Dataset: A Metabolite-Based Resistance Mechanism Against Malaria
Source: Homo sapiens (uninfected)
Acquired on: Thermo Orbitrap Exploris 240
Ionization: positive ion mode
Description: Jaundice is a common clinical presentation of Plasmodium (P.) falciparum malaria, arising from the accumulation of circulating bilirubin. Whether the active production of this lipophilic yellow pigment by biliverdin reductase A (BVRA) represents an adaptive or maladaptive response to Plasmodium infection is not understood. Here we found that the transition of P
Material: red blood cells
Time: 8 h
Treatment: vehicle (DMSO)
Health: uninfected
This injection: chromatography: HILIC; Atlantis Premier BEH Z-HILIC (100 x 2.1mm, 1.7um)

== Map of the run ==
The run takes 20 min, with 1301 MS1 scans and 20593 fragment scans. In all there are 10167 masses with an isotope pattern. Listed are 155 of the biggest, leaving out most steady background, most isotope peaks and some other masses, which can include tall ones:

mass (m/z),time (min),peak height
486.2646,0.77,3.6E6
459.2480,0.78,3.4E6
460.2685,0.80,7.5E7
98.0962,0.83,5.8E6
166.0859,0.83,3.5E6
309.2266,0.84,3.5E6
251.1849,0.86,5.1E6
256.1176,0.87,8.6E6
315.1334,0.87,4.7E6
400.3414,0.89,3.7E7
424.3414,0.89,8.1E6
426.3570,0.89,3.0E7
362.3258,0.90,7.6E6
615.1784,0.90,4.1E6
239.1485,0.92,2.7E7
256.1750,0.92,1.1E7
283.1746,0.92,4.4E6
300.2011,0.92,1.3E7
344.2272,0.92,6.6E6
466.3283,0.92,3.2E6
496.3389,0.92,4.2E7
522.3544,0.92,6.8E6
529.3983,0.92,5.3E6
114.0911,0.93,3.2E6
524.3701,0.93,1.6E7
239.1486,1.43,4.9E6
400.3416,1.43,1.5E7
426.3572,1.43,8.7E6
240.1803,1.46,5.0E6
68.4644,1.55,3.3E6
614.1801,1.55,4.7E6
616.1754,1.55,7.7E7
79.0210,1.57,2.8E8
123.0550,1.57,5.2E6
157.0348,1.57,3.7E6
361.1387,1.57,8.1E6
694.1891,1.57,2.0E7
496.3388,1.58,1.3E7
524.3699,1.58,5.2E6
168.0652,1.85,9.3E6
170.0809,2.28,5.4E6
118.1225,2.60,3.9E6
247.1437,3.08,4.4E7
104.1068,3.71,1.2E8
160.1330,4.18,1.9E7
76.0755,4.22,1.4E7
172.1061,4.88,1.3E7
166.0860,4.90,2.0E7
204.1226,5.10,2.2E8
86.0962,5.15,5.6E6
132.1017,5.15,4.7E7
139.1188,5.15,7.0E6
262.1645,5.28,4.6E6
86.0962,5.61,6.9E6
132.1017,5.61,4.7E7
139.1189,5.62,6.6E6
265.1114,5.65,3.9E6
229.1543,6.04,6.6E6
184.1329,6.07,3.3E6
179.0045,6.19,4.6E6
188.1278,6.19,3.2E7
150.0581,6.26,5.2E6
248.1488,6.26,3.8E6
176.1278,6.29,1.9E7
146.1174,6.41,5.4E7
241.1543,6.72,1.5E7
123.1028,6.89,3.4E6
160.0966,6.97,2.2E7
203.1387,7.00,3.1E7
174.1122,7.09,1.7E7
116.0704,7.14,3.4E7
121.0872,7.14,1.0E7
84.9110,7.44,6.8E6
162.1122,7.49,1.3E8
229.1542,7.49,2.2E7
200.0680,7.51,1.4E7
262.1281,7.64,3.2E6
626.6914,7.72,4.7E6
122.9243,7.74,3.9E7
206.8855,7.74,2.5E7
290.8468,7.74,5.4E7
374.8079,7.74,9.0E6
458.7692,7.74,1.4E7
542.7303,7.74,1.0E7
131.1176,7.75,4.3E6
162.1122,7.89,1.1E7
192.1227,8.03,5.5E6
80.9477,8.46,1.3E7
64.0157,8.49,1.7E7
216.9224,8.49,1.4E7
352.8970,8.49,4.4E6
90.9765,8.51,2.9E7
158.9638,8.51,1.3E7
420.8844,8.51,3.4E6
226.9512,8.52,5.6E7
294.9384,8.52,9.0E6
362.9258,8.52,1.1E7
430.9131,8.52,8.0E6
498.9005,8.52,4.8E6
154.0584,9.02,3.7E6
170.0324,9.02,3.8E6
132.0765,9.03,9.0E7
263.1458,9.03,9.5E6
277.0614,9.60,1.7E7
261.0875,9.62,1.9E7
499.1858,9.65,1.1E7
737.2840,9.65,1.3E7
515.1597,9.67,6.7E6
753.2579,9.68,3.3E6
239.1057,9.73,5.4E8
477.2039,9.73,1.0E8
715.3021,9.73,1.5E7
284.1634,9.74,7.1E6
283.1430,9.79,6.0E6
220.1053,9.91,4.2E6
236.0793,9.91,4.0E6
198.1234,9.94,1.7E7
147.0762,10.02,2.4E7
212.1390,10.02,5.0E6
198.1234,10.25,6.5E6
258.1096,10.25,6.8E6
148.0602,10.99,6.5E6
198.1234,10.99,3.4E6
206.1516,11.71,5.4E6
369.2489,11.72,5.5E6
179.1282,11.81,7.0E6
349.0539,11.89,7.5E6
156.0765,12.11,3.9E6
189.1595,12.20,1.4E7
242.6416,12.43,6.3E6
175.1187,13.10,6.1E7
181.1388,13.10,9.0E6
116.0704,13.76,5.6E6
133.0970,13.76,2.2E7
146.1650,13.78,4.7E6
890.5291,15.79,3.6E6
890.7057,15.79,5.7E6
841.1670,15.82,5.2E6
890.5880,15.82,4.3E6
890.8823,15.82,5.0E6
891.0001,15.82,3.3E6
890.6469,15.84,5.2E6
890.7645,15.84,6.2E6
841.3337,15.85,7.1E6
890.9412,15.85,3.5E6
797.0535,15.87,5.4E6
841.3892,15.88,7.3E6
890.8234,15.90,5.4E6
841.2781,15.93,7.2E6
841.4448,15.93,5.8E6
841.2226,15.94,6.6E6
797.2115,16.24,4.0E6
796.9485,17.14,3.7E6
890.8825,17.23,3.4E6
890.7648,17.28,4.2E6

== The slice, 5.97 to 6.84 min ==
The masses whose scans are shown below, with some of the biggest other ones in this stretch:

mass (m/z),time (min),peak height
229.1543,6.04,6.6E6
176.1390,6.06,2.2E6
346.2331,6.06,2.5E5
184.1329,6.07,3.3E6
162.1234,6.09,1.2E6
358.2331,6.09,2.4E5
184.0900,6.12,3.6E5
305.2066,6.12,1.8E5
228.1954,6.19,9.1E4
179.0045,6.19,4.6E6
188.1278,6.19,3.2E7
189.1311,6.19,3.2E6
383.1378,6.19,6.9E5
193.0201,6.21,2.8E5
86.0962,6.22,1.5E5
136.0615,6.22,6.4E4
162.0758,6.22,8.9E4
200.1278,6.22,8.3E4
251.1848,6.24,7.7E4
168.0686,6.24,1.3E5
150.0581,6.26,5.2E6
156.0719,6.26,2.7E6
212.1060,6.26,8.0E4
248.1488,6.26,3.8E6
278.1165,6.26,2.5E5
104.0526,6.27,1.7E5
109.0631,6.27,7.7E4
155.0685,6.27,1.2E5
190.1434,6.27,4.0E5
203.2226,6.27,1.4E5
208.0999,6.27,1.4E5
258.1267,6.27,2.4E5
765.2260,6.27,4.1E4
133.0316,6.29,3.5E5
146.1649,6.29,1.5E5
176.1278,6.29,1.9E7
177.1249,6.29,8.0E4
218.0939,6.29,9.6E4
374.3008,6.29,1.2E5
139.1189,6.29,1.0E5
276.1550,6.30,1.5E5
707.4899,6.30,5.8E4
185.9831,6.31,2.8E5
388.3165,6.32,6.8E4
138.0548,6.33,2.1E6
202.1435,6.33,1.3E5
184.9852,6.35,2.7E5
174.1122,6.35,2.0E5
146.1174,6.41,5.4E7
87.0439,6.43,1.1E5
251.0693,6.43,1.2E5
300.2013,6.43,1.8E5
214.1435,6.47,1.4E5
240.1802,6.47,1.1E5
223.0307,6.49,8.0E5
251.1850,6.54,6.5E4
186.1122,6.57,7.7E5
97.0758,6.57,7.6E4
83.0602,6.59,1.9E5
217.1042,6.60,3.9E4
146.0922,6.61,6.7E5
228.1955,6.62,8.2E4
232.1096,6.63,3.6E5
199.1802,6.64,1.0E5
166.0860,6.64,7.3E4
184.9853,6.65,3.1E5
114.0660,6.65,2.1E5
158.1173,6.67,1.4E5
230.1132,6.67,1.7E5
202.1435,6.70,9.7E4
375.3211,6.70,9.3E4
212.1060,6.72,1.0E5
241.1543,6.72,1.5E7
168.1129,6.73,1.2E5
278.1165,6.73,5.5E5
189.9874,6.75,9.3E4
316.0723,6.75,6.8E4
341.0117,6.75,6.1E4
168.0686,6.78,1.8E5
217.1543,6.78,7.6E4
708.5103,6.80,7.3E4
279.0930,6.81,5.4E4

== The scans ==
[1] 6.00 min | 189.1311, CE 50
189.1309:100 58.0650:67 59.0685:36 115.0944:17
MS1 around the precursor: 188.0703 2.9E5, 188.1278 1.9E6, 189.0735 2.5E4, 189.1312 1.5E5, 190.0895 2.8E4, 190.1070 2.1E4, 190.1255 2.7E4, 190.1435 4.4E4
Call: Ion formula C9H18NO3+; adduct and structure open. The selected precursor is its M+1 isotope peak. (p = 0.97)

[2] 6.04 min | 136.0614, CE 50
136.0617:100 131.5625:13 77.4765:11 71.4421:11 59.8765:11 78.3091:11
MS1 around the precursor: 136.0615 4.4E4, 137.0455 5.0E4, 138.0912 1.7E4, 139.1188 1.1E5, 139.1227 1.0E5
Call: Ion formula C5H6N5+; adduct and structure open. This scan alone may not settle the call.

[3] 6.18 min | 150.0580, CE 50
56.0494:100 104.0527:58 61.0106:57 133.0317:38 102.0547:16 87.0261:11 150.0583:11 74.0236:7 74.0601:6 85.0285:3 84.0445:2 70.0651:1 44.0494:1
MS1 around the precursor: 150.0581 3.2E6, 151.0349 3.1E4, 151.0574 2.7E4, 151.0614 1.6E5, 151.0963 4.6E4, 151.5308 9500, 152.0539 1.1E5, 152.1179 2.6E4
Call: Level 2: Methionine | C5H11NO2S | [M+H]+ | CSCCC(N)C(=O)O.
Peak assignments:
  150.0583 C5H12NO2S+ precursor
  133.0317 C5H9O2S+ loss of NH3
  104.0527 C4H10NS+ loss of CH2O2
  102.0547 C4H8NO2+ loss of CH4S
  87.0261 C4H7S+ loss of CH5NO2
  85.0285 C4H5O2+
  84.0445 C4H6NO+
  74.0601 C3H8NO+ loss of C2H4OS
  74.0236 C2H4NO2+ loss of C3H8S
  61.0106 C2H5S+ loss of C3H7NO2
  56.0494 C3H6N+ loss of C2H6O2S

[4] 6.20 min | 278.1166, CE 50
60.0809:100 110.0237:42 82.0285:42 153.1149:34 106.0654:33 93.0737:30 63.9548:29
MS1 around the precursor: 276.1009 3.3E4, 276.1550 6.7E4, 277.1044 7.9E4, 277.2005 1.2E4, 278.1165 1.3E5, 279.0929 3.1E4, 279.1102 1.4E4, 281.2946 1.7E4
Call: Ion formula probably C10H20N3O4S+. (p = 0.83).
Peak assignments:
  110.0237 C5H4NO2+
  106.0654 C7H8N+
  82.0285 C4H4NO+ loss of C6H16N2O3S
  60.0809 C3H10N+

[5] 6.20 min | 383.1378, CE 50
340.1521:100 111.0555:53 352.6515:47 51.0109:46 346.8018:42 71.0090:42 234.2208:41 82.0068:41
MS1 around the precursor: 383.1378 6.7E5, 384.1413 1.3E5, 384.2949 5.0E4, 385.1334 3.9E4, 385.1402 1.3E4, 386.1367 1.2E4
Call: Ion formula C16H23N4O5S+; adduct and structure open. This scan alone may not settle the call. Much of the strong signal is not assigned to this ion.

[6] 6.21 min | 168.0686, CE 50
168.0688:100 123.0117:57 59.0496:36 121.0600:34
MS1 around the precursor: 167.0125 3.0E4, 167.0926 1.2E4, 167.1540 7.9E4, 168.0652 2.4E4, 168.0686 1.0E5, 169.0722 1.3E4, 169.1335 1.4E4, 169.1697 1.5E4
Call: Ion formula probably C5H14NO3S+. (p = 0.61).
Peak assignments:
  168.0688 C5H14NO3S+ precursor
  123.0117 C3H7O3S+ loss of C2H7N
  59.0496 C3H7O+ loss of C2H7NO2S

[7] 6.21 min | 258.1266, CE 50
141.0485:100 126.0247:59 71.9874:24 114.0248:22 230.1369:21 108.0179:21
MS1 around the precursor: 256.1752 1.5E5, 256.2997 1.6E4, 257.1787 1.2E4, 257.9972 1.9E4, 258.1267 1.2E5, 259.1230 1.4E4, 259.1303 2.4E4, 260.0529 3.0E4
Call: Ranked ion formulas (unconfirmed): C11H20N3O2S+ 0.45. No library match.

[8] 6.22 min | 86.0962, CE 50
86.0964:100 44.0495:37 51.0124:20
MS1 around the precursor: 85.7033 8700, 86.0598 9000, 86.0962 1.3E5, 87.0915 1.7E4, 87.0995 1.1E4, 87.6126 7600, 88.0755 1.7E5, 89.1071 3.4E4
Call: Ion C5H12N+, likely [M+H]+ of C5H11N; structure open. This scan alone may not settle the call. (p = 0.71).
Peak assignments:
  86.0964 C5H12N+ precursor
  44.0495 C2H6N+ loss of C3H6
Chance of each structure for C5H11N [M+H]+:
  Piperidine, C1CCNCC1, p=0.32
  Cyclopentylamine, NC1CCCC1, p=0.04
  3-methylbut-3-en-2-amine, C=C(C)C(C)N, p=0.03
  none of these, p=0.61

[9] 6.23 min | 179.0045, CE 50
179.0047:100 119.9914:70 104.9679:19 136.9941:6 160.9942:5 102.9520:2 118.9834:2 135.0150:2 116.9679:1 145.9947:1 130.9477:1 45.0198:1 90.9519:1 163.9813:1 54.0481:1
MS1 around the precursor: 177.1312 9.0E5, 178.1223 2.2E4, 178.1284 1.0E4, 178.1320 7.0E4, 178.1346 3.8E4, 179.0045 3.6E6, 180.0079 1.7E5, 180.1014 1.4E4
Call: Reads as inorganic or metal-containing ion. This scan alone may not settle the call. (p = 0.78)

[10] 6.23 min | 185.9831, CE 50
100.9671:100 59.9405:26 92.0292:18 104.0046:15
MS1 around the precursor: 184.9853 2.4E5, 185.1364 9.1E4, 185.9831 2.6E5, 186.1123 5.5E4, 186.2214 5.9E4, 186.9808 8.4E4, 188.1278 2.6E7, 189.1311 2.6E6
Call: Reads as inorganic or metal-containing ion. (p = 0.65)

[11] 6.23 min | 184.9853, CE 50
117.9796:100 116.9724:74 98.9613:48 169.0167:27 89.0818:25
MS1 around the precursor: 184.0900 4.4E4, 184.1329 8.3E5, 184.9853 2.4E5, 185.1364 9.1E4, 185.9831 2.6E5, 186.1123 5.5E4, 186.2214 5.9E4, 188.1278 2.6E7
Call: Reads as inorganic or metal-containing ion. (p = 0.65)

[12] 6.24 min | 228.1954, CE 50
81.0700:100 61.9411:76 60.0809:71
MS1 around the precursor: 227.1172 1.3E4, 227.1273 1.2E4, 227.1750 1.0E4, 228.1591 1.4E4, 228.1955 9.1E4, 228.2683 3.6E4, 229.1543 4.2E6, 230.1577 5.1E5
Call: Ion C13H26NO2+, likely [M+H]+ of C13H25NO2; structure open. (p = 0.76).
Peak assignments:
  81.0700 C6H9+ loss of C7H17NO2
  60.0809 C3H10N+ loss of C10H16O2

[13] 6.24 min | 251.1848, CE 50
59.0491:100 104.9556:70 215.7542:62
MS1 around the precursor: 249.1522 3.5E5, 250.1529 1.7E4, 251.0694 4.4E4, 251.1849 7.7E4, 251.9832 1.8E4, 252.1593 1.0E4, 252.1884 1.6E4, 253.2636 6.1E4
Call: Ion formula probably C12H27O5+. This scan alone may not settle the call.

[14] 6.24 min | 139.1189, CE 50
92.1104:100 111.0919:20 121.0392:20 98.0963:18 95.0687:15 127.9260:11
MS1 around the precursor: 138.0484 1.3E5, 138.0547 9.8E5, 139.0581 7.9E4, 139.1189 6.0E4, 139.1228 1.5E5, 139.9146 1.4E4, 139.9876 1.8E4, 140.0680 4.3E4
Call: Formula: undetermined. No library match. The spectrum may be mixed.

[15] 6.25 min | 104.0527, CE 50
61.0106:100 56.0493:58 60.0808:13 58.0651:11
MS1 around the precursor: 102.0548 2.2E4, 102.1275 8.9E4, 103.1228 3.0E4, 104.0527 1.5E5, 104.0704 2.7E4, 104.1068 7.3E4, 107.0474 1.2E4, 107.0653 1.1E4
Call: Comes out with scan 3, which has this ion among its fragments, so it may be a piece broken off in the ion source. From this scan alone: Ion formula C4H10NS+; adduct and structure open. Possibly formed in the source. (p = 1.00).
Peak assignments:
  61.0106 C2H5S+ loss of C2H5N
  60.0808 C3H10N+ loss of CS
  58.0651 C3H8N+ loss of CH2S
  56.0493 C3H6N+ loss of CH4S

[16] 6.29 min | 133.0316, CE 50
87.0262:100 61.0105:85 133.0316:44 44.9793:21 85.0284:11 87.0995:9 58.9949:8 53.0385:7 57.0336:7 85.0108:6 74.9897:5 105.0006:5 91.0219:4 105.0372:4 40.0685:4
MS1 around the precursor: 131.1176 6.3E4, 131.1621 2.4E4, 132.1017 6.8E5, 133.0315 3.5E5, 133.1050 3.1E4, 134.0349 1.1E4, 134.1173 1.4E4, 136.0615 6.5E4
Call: Elutes with scan 3, and together they fit one molecule, C5H11NO2S, as [M+H]+ there and [M+H-NH3]+ here. That would make the ion C5H9O2S+.
Peak assignments:
  133.0316 C5H9O2S+ precursor
  105.0372 C4H9OS+ loss of CO
  105.0006 C3H5O2S+ loss of C2H4
  91.0219 C3H7OS+ loss of C2H2O
  87.0262 C4H7S+ loss of CH2O2
  85.0284 C4H5O2+ loss of CH4S
  85.0108 C4H5S+ loss of CH4O2
  74.9897 C2H3OS+ loss of C3H6O
  61.0105 C2H5S+ loss of C3H4O2
  58.9949 C2H3S+ loss of C3H6O2
  57.0336 C3H5O+ loss of C2H4OS
  53.0385 C4H5+ loss of CH4O2S
  44.9793 CHS+ loss of C4H8O2

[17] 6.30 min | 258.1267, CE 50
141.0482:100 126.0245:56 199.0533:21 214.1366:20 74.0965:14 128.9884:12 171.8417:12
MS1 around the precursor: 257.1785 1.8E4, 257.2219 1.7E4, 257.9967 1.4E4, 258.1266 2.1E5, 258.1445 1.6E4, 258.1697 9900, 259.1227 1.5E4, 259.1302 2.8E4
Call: Ion C11H20N3O2S+; neutral C11H19N3O2S, RDBE 4; structure open.
Peak assignments:
  214.1366 C10H20N3S+ loss of CO2
  199.0533 C8H11N2O2S+ loss of C3H9N
  141.0482 C6H9N2S+ loss of C5H11NO2
  128.9884 C4H3NO2S+•
  126.0245 C5H6N2S+•
  74.0965 C4H12N+ loss of C7H8N2O2S

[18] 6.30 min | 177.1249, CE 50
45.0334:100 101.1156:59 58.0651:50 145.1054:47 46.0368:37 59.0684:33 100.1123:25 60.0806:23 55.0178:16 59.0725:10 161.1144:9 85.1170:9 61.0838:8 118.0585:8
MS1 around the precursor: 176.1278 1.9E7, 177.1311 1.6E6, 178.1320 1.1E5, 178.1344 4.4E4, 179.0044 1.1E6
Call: By mass alone: 100.1123 C6H14N+, 60.0806 C3H10N+, 58.0651 C3H8N+, 55.0178 C3H3O+, 45.0334 C2H5O+. Formula: undetermined. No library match. The spectrum may be mixed.

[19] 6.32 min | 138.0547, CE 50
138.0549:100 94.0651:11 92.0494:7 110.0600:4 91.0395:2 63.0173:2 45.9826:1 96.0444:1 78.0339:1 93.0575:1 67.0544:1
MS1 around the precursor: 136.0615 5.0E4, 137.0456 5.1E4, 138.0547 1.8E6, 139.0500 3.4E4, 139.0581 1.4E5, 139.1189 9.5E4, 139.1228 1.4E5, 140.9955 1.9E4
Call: Ion formula C7H8NO2+; adduct and structure open. (p = 1.00). Class: Pyridines and derivatives.
Peak assignments:
  138.0549 C7H8NO2+ precursor
  110.0600 C6H8NO+ loss of CO
  96.0444 C5H6NO+ loss of C2H2O
  94.0651 C6H8N+ loss of CO2
  92.0494 C6H6N+ loss of CH2O2
  78.0339 C5H4N+ loss of C2H4O2
  67.0544 C5H7+ loss of C2HNO2

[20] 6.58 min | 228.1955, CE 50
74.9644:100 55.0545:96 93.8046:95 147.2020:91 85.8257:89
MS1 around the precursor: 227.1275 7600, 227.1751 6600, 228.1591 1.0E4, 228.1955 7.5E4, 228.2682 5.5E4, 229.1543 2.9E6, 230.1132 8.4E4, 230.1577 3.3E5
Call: Ion formula C13H26NO2+; adduct and structure open. This scan alone may not settle the call. Much of the strong signal is not assigned to this ion.

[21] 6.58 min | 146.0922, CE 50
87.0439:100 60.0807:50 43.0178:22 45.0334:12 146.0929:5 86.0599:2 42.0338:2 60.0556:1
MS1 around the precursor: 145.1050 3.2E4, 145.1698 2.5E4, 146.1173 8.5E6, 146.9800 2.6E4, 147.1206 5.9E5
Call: Tentatively 4-guanidinobutanoic acid, NC(N)=NCCCC(=O)O (C5H11N3O2, [M+H]+). (p = 0.63) The spectrum may be mixed.
Peak assignments:
  146.0929 C5H12N3O2+ precursor
  87.0439 C4H7O2+ loss of CH5N3
  60.0807 C3H10N+ loss of C2H2N2O2
  45.0334 C2H5O+ loss of C3H7N3O
  43.0178 C2H3O+ loss of C3H9N3O
Chance of each structure for C5H11N3O2 [M+H]+:
  4-guanidinobutanoic acid, NC(N)=NCCCC(=O)O, p=0.63
  none of these, p=0.37

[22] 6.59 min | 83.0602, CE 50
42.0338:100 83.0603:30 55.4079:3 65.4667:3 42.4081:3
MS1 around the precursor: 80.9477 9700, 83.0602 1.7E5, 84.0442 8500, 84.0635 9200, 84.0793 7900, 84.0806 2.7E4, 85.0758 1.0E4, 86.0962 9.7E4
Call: Ion formula C4H7N2+; adduct and structure open. This scan alone may not settle the call. (p = 0.98).
Peak assignments:
  83.0603 C4H7N2+ precursor
  42.0338 C2H4N+ loss of C2H3N

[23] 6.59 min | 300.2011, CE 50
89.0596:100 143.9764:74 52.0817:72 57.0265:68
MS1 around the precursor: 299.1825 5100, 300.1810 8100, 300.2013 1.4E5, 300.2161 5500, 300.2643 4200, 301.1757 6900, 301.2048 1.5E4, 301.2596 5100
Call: Ion formula C12H30NO7+; adduct and structure open. This scan alone may not settle the call. Much of the strong signal is not assigned to this ion.

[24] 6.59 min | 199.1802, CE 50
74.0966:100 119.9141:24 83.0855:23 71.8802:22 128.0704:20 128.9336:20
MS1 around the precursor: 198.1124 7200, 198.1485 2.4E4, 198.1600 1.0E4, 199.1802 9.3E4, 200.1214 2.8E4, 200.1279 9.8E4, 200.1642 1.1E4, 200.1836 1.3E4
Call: Ion formula probably C11H23N2O+. (p = 0.73).
Peak assignments:
  83.0855 C6H11+ loss of C5H12N2O
  74.0966 C4H12N+ loss of C7H11NO
Chance of each structure for C11H22N2O [M+H]+:
  1-butyl-3-cyclohexylurea, CCCCNC(=O)NC1CCCCC1, p=0.18
  1-cyclohexyl-3-(2-methylpropyl)urea, CC(C)CNC(=O)NC1CCCCC1, p=0.04
  none of these, p=0.78

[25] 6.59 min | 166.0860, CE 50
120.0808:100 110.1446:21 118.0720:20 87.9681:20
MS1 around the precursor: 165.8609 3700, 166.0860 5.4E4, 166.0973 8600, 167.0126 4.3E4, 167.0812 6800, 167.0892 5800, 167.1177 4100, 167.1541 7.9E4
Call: Ion C9H12NO2+, likely [M+H]+ of C9H11NO2; structure open. (p = 0.85).
Peak assignments:
  120.0808 C8H10N+ loss of CH2O2
Chance of each structure for C9H11NO2 [M+H]+:
  Phenylalanine, NC(Cc1ccccc1)C(=O)O, p=0.14
  none of these, p=0.86

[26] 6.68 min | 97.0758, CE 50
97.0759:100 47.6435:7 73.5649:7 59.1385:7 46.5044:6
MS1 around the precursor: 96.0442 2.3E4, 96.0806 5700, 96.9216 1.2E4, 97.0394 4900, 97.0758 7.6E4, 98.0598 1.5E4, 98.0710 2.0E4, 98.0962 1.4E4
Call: Ion formula C5H9N2+; adduct and structure open. This scan alone may not settle the call.

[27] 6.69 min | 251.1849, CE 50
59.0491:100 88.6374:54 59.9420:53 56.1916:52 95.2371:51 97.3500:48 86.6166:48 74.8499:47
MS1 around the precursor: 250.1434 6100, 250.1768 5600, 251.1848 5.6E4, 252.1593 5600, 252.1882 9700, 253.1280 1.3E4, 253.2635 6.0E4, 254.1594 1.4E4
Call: Ion formula C12H27O5+; adduct and structure open. This scan alone may not settle the call. Much of the strong signal is not assigned to this ion.

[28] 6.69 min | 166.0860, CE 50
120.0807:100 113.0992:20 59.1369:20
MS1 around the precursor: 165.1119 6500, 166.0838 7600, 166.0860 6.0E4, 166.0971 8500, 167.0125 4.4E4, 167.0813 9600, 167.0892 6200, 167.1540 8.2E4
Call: Ion C9H12NO2+, likely [M+H]+ of C9H11NO2; structure open. This scan alone may not settle the call. (p = 0.81).
Peak assignments:
  120.0807 C8H10N+ loss of CH2O2
Chance of each structure for C9H11NO2 [M+H]+:
  Phenylalanine, NC(Cc1ccccc1)C(=O)O, p=0.13
  none of these, p=0.87

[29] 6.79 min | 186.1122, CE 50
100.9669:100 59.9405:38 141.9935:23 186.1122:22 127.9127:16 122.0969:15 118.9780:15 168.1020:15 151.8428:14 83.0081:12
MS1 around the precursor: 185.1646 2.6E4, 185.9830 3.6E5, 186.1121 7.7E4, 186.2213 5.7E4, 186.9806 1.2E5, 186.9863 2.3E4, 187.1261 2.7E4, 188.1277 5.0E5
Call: Ion formula C9H16NO3+; adduct and structure open. This scan alone may not settle the call. Much of the strong signal is not assigned to this ion. The spectrum may be mixed.

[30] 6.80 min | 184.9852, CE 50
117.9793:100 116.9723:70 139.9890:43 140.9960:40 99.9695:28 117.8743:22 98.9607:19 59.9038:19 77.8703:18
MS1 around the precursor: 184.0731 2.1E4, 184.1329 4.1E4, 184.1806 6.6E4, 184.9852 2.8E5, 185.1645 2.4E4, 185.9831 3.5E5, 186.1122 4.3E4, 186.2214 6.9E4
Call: Reads as inorganic or metal-containing ion. (p = 0.80)

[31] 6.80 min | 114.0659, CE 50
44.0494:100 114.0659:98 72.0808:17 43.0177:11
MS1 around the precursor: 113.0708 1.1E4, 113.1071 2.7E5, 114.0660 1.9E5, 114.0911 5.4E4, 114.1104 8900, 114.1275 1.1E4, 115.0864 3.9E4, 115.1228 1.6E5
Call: Likely Creatinine, CN1CC(=O)NC1=N (C4H7N3O, [M+H]+). (p = 0.87).
Peak assignments:
  114.0659 C4H8N3O+ precursor
  44.0494 C2H6N+ loss of C2H2N2O
  43.0177 C2H3O+ loss of C2H5N3
Chance of each structure for C4H7N3O [M+H]+:
  Creatinine, CN1CC(=O)NC1=N, p=0.87
  none of these, p=0.13

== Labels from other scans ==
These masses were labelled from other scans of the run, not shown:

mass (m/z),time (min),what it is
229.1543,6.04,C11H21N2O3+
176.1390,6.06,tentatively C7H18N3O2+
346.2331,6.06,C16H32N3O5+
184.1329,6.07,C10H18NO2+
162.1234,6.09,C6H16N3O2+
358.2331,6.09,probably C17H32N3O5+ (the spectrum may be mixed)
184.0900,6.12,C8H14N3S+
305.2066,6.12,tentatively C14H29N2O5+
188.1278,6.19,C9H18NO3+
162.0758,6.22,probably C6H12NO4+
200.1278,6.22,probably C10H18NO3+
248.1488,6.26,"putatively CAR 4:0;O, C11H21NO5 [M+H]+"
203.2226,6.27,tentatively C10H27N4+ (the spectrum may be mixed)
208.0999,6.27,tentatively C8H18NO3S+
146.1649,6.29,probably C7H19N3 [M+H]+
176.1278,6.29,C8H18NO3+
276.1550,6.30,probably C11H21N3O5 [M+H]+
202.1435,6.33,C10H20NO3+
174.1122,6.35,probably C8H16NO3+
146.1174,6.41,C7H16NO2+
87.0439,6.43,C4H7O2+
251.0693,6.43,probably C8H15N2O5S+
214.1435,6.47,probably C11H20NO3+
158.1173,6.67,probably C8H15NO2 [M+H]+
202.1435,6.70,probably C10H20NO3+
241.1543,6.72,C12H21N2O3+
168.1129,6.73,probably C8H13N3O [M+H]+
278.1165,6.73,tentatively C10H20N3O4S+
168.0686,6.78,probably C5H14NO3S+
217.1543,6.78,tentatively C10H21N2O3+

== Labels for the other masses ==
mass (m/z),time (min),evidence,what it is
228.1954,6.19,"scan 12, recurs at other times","probably C13H25NO2 [M+H]+ (perhaps background, or a peak's tail)"
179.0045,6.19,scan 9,probably an inorganic or metal-containing ion
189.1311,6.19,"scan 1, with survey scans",probably an isotope peak of 188.1278
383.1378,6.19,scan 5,probably C16H23N4O5S+ (the spectrum may be mixed)
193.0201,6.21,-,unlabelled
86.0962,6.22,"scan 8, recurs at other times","probably C5H11N [M+H]+ (perhaps background, or a peak's tail)"
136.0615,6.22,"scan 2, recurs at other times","probably C5H6N5+ (perhaps background, or a peak's tail)"
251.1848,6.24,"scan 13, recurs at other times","tentatively C12H27O5+ (perhaps background, or a peak's tail)"
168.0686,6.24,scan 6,tentatively C5H14NO3S+
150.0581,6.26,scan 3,"putatively Methionine, C5H11NO2S [M+H]+"
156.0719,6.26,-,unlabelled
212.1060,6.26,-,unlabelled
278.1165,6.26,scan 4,tentatively C10H20N3O4S+
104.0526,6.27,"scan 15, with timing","C4H10NS+, probably an in-source fragment of the molecule that gives 150.0581 (putatively Methionine)"
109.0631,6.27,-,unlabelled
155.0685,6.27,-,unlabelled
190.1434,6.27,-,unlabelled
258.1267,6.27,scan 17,C11H20N3O2S+
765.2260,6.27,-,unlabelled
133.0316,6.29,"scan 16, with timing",probably [M+H-NH3]+ of the molecule that gives 150.0581 (putatively Methionine)
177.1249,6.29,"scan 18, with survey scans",probably an isotope peak of 176.1278
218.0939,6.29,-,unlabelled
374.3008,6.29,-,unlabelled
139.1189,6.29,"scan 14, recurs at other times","unlabelled (perhaps background, or a peak's tail)"
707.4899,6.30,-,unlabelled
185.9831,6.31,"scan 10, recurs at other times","probably an inorganic or metal-containing ion (perhaps background, or a peak's tail)"
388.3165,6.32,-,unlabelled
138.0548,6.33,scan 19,C7H8NO2+
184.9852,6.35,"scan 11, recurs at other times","probably an inorganic or metal-containing ion (perhaps background, or a peak's tail)"
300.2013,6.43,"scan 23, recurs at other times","probably C12H30NO7+ (the spectrum may be mixed) (perhaps background, or a peak's tail)"
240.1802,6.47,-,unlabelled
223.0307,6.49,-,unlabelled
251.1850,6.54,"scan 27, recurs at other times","probably C12H27O5+ (the spectrum may be mixed) (perhaps background, or a peak's tail)"
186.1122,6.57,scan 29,probably C9H16NO3+ (the spectrum may be mixed)
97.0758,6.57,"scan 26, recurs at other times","probably C5H9N2+ (perhaps background, or a peak's tail)"
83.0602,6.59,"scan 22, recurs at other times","probably C4H7N2+ (perhaps background, or a peak's tail)"
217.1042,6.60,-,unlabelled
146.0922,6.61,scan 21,"tentatively 4-guanidinobutanoic acid, C5H11N3O2 [M+H]+ (the spectrum may be mixed)"
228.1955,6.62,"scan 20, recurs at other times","probably C13H26NO2+ (the spectrum may be mixed) (perhaps background, or a peak's tail)"
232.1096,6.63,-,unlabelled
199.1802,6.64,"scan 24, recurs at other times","tentatively C11H23N2O+ (perhaps background, or a peak's tail)"
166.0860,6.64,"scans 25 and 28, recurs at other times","probably C9H11NO2 [M+H]+ (perhaps background, or a peak's tail)"
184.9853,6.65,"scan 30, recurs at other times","probably an inorganic or metal-containing ion (perhaps background, or a peak's tail)"
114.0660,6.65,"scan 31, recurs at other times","likely Creatinine, C4H7N3O [M+H]+ (perhaps background, or a peak's tail)"
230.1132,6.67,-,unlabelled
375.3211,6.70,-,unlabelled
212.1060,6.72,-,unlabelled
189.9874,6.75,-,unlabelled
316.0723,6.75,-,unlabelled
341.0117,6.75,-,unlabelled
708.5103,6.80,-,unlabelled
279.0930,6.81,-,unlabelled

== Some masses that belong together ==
- At 6.26 min, 3 masses probably come from one molecule, putatively Methionine (C5H11NO2S): 150.0581 [M+H]+, 133.0316 [M+H-NH3]+ and 104.0526 fragment.